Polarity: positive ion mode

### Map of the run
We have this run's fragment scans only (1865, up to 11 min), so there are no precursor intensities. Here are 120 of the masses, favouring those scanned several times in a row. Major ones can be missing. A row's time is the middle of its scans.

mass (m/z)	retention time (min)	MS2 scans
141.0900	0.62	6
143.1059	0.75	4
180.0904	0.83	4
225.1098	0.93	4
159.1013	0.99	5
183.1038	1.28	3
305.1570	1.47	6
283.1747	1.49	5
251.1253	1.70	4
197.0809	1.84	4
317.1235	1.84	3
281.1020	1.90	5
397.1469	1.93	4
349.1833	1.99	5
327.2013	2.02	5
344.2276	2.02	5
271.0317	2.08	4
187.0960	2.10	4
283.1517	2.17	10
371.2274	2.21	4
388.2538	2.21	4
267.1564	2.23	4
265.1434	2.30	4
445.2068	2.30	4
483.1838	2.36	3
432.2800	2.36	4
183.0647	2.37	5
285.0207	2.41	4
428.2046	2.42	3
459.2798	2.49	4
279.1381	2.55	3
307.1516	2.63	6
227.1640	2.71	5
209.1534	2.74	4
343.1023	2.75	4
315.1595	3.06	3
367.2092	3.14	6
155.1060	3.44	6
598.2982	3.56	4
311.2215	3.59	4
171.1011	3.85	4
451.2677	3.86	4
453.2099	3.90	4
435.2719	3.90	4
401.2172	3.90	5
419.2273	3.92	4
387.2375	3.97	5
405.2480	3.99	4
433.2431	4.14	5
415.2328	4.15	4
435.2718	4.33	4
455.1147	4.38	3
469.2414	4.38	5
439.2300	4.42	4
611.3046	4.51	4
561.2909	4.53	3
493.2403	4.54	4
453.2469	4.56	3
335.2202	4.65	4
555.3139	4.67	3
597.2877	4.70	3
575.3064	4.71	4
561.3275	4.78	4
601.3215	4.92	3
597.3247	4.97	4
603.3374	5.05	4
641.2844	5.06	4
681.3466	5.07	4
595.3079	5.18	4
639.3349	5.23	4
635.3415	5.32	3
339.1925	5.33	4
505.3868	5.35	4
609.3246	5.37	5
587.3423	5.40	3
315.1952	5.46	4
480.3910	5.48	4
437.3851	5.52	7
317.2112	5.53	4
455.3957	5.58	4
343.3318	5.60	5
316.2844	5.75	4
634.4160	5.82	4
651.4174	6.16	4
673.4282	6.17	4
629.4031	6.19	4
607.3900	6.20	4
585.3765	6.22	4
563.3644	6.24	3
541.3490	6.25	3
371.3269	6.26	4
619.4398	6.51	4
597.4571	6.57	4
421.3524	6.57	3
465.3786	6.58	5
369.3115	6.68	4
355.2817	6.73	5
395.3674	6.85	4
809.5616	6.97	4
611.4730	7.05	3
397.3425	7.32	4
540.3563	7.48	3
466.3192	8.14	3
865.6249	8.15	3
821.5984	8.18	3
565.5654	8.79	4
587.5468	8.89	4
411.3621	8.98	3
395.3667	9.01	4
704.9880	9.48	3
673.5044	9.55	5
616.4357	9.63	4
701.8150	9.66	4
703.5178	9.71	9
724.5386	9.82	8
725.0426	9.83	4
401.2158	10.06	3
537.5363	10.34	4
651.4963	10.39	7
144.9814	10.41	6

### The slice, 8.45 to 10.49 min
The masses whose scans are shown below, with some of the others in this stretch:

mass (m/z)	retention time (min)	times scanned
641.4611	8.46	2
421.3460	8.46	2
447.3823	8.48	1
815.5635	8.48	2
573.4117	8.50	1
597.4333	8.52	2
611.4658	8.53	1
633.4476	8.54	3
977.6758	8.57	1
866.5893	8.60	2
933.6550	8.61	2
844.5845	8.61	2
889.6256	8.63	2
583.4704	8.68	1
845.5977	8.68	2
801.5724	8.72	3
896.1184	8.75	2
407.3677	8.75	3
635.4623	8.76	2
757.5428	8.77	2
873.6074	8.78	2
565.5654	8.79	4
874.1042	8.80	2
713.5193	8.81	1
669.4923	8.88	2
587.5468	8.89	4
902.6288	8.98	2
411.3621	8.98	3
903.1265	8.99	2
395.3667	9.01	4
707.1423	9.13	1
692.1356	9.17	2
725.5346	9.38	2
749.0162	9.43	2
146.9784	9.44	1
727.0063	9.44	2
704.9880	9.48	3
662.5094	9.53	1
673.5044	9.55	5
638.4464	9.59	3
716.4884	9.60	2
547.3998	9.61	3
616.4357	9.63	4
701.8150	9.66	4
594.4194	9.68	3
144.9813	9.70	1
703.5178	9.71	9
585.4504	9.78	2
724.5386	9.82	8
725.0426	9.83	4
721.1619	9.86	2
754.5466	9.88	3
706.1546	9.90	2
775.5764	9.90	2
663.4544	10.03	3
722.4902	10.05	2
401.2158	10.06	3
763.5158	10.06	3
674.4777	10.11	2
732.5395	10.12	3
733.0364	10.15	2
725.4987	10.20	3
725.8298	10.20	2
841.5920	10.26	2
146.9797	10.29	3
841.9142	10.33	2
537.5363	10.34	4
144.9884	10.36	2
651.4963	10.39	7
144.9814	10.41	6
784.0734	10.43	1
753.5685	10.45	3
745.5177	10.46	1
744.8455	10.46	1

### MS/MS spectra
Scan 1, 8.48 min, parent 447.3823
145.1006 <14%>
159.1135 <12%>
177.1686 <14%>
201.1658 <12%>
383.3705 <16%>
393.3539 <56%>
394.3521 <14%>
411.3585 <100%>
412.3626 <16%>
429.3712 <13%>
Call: Ion formula probably C29H51O3+.

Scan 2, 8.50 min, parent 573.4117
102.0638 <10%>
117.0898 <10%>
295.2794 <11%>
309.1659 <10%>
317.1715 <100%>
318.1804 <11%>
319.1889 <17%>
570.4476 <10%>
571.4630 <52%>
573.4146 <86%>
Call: Ion formula probably C33H58NaO6+. (p = 0.60).
Annotated peaks: 309.1659 C15H26NaO5+; 317.1715 C17H26NaO4+; 318.1804 C17H27NaO4+•; 573.4146 C33H58NaO6+ (precursor)

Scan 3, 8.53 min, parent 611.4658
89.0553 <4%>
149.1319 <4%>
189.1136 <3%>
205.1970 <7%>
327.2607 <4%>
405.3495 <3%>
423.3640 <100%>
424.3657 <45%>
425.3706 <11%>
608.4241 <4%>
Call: Ion formula probably C39H63O5+. This scan alone may not settle the call.

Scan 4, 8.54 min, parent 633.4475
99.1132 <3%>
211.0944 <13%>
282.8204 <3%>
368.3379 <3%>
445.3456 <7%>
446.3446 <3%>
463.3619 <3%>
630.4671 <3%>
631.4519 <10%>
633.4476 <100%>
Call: Ion formula probably C39H62NaO5+. Another ion of the same compound would help confirm this.

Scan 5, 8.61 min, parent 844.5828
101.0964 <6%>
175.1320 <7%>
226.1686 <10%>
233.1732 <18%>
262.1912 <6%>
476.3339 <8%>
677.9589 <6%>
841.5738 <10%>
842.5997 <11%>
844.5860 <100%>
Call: Ion formula probably C47H84NNaO8P+.
Annotated peaks: 101.0964 C6H13O+; 175.1320 C9H19O3+; 233.1732 C12H25O4+; 262.1912 C17H26O2+•; 476.3339 C26H47NNaO5+; 844.5860 C47H84NNaO8P+ (precursor)

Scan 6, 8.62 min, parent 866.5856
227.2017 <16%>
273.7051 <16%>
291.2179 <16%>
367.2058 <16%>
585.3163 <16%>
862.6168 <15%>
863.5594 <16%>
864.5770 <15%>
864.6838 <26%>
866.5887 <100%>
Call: Ion formula probably C48H85NO10P+. This scan alone may not settle the call.

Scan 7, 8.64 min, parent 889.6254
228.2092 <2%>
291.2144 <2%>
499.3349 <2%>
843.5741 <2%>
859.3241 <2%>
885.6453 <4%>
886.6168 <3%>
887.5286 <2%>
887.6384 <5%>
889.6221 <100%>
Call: Ion formula probably C46H90NaO14+. This scan alone may not settle the call.

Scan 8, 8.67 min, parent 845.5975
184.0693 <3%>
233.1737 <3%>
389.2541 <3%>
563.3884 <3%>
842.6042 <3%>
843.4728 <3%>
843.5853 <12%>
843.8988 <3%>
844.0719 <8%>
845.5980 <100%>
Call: Ion formula probably C44H86NaO13+. This scan alone may not settle the call.

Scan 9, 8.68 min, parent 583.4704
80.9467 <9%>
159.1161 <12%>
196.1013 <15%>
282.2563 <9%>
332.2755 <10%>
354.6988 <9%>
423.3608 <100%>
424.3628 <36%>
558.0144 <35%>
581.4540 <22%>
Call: Ion formula probably C38H63O4+. This scan alone may not settle the call. (p = 0.73).
Annotated peaks: 159.1161 C12H15+; 423.3608 C30H47O+

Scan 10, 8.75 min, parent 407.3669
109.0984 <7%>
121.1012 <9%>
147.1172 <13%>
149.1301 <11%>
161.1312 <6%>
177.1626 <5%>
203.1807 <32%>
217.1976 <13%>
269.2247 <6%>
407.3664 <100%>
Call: Ion formula probably C30H47+.

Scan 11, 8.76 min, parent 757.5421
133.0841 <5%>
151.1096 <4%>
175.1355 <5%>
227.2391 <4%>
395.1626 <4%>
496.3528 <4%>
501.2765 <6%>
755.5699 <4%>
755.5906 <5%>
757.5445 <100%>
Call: Ion formula probably C40H78NaO11+. Another ion of the same compound would help confirm this.

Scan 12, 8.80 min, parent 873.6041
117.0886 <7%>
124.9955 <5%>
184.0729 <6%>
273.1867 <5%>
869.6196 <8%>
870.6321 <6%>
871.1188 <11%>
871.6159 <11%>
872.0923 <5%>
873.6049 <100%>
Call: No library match. No confident formula.

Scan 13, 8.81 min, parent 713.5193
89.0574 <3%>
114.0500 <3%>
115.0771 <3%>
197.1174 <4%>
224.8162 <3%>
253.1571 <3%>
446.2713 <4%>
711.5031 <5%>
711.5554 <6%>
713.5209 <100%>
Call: Ion formula probably C40H73O10+.

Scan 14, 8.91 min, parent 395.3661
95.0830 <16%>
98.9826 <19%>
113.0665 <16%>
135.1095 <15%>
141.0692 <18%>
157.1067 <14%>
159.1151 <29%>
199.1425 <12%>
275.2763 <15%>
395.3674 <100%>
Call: Ion formula probably C29H47+. This scan alone may not settle the call. Some main peaks are unassigned, so the spectrum may be mixed.

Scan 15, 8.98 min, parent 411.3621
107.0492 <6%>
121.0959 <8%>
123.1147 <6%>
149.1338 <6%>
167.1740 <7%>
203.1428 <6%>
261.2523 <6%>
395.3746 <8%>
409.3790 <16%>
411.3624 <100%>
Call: Ion formula probably C29H47O+. This scan alone may not settle the call.

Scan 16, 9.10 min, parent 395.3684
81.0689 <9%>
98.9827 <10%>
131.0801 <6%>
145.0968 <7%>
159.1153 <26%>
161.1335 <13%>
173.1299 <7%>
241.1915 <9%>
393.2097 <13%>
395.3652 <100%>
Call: Composition C29H47+; not identified further. This scan alone may not settle the call.

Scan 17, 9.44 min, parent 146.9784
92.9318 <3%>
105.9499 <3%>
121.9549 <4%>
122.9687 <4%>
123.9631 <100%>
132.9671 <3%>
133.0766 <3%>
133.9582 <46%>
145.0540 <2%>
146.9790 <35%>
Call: Likely inorganic or metal-containing ion. (p = 0.80)

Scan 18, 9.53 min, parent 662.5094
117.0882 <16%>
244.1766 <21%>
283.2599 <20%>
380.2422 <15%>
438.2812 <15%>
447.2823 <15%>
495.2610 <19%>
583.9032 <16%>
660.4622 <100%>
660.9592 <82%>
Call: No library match. No confident formula.

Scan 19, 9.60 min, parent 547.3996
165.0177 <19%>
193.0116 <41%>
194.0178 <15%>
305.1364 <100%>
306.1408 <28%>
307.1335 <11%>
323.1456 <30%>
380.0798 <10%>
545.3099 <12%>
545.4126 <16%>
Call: Likely formula C33H54O6 ([M+H]+, ion C33H55O6+).

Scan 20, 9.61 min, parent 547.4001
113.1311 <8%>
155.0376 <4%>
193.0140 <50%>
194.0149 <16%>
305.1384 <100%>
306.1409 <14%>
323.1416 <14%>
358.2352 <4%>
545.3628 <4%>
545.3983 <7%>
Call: Likely formula C33H54O6 ([M+H]+, ion C33H55O6+). (p = 0.78). Likely class: Benzene and substituted derivatives. This scan alone may not settle the call.
Annotated peaks: 305.1384 C17H21O5+

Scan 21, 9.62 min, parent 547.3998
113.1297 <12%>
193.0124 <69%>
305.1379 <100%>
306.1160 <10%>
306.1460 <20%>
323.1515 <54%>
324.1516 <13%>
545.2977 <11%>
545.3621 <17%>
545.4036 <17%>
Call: [M+H]+ of C33H54O6; a weak lead is Tris(2-ethylhexyl)trimellitate, CCCCC(CC)COC(=O)c1ccc(C(=O)OCC(CC)CCCC)c(C(=O)OCC(CC)CCCC)c1 or something close to it. (p = 0.64). Likely class: Benzene and substituted derivatives.
Annotated peaks: 193.0124 C9H5O5+; 305.1379 C17H21O5+; 306.1460 C17H22O5+•
Candidates for C33H54O6 [M+H]+, with the chance of each: 0.29 Tris(2-ethylhexyl)trimellitate, CCCCC(CC)COC(=O)c1ccc(C(=O)OCC(CC)CCCC)c(C(=O)OCC(CC)CCCC)c1; 0.25 trioctyl benzene-1,2,4-tricarboxylate, CCCCCCCCOC(=O)c1ccc(C(=O)OCCCCCCCC)c(C(=O)OCCCCCCCC)c1; 0.46 not listed

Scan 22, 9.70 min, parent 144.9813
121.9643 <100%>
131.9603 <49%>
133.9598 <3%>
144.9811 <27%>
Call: Likely inorganic or metal-containing ion. (p = 0.80)

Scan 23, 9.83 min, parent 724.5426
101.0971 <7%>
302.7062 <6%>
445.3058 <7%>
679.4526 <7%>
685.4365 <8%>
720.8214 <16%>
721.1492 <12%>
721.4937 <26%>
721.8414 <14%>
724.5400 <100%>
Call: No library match. No confident formula.

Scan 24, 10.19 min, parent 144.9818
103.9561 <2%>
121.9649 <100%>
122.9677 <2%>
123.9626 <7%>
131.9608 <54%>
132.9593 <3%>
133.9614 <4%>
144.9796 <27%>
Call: Likely inorganic or metal-containing ion. (p = 0.80)

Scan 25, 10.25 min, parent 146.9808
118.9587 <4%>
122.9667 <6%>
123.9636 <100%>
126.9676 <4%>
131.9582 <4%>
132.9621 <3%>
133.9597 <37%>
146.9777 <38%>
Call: Likely inorganic or metal-containing ion. (p = 0.80)

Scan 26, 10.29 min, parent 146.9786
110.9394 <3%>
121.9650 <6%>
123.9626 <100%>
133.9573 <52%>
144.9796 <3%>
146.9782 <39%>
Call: Likely inorganic or metal-containing ion. (p = 0.80)

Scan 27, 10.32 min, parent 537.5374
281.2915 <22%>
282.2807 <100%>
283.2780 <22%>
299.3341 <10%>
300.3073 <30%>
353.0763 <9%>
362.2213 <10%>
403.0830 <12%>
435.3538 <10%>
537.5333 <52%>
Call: Ion formula probably C34H69N2O2+. This scan alone may not settle the call.

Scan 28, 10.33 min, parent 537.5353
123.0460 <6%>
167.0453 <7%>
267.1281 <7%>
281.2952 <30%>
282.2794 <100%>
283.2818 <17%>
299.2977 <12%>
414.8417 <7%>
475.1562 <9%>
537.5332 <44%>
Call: Likely formula C34H68N2O2 ([M+H]+, ion C34H69N2O2+). (p = 0.81). Likely class: Fatty Acyls.
Annotated peaks: 281.2952 C18H37N2+; 282.2794 C18H36NO+; 537.5332 C34H69N2O2+ (precursor)
Candidates for C34H68N2O2 [M+H]+, with the chance of each: 0.38 N-[2-(hexadecanoylamino)ethyl]hexadecanamide, CCCCCCCCCCCCCCCC(=O)NCCNC(=O)CCCCCCCCCCCCCCC; 0.06 2-hexyl-N-[2-(2-hexyldecanoylamino)ethyl]decanamide, CCCCCCCCC(CCCCCC)C(=O)NCCNC(=O)C(CCCCCC)CCCCCCCC; 0.56 not listed

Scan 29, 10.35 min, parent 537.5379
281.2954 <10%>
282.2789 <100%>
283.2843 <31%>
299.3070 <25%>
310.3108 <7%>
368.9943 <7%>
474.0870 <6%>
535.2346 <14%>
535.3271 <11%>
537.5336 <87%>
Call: Ion formula probably C34H69N2O2+. This scan alone may not settle the call. (p = 0.85).
Annotated peaks: 281.2954 C18H37N2+; 282.2789 C18H36NO+; 310.3108 C20H40NO+; 537.5336 C34H69N2O2+ (precursor)
Candidates for C34H68N2O2 [M+H]+, with the chance of each: 0.28 N-[2-(hexadecanoylamino)ethyl]hexadecanamide, CCCCCCCCCCCCCCCC(=O)NCCNC(=O)CCCCCCCCCCCCCCC; 0.05 2-hexyl-N-[2-(2-hexyldecanoylamino)ethyl]decanamide, CCCCCCCCC(CCCCCC)C(=O)NCCNC(=O)C(CCCCCC)CCCCCCCC; 0.67 not listed

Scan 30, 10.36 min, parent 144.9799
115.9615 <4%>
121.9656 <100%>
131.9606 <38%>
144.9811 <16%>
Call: Likely inorganic or metal-containing ion. (p = 0.80)

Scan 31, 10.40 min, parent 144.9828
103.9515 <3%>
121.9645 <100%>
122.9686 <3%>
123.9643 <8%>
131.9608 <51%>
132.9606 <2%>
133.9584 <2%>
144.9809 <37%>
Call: Likely inorganic or metal-containing ion. (p = 0.80)

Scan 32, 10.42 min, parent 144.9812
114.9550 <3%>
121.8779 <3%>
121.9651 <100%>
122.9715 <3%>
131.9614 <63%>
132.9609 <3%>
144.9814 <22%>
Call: Likely inorganic or metal-containing ion. (p = 0.80)

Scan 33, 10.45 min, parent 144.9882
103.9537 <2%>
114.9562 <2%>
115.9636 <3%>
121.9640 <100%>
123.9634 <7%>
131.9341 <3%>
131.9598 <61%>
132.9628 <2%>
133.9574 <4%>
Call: Likely inorganic or metal-containing ion. (p = 0.80)

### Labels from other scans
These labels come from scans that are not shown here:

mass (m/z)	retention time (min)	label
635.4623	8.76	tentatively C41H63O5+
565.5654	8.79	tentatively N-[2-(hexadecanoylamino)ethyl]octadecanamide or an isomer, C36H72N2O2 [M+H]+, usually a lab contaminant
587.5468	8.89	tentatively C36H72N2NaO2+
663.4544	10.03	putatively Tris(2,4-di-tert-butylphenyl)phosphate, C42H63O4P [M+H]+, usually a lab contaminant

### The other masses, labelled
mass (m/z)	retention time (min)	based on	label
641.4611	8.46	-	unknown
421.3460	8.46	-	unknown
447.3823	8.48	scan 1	tentatively C29H51O3+
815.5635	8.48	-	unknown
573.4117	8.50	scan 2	tentatively C33H58NaO6+
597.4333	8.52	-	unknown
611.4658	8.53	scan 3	tentatively C39H63O5+
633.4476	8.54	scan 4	tentatively C39H62NaO5+
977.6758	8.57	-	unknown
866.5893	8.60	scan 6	tentatively C48H85NO10P+
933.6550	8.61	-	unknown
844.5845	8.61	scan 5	tentatively C47H84NNaO8P+
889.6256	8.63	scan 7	tentatively C46H90NaO14+
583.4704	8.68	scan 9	tentatively C38H63O4+
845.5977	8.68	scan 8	tentatively C44H86NaO13+
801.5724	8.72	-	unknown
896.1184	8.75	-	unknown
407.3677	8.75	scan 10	tentatively C30H47+
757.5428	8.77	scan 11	tentatively C40H78NaO11+
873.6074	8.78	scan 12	unknown
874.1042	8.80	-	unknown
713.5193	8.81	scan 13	tentatively C40H73O10+
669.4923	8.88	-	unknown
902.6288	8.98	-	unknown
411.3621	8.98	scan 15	tentatively C29H47O+
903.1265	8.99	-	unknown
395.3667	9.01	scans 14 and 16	tentatively C29H47+ (the spectrum may be mixed)
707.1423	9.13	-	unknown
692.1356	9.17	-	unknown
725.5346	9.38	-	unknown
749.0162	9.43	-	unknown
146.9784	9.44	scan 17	probably an inorganic or metal-containing ion
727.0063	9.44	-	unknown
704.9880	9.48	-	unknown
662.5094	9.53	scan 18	unknown
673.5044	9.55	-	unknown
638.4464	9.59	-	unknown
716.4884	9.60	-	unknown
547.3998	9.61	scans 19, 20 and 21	tentatively Tris(2-ethylhexyl)trimellitate or an isomer, C33H54O6 [M+H]+, usually a lab contaminant
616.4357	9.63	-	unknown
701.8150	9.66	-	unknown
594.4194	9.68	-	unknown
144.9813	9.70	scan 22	probably an inorganic or metal-containing ion
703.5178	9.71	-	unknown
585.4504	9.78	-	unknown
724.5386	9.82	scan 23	unknown
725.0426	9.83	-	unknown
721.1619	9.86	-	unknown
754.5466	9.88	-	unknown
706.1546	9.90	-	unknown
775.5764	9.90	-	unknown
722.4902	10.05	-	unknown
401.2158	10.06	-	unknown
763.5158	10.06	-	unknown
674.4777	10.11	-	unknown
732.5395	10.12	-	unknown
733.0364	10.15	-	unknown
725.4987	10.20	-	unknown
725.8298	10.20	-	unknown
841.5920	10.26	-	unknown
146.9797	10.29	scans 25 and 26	probably an inorganic or metal-containing ion
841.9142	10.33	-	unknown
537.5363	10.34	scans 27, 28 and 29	probably C34H68N2O2 [M+H]+
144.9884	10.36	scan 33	probably an inorganic or metal-containing ion
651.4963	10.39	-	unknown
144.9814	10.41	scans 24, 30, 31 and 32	probably an inorganic or metal-containing ion
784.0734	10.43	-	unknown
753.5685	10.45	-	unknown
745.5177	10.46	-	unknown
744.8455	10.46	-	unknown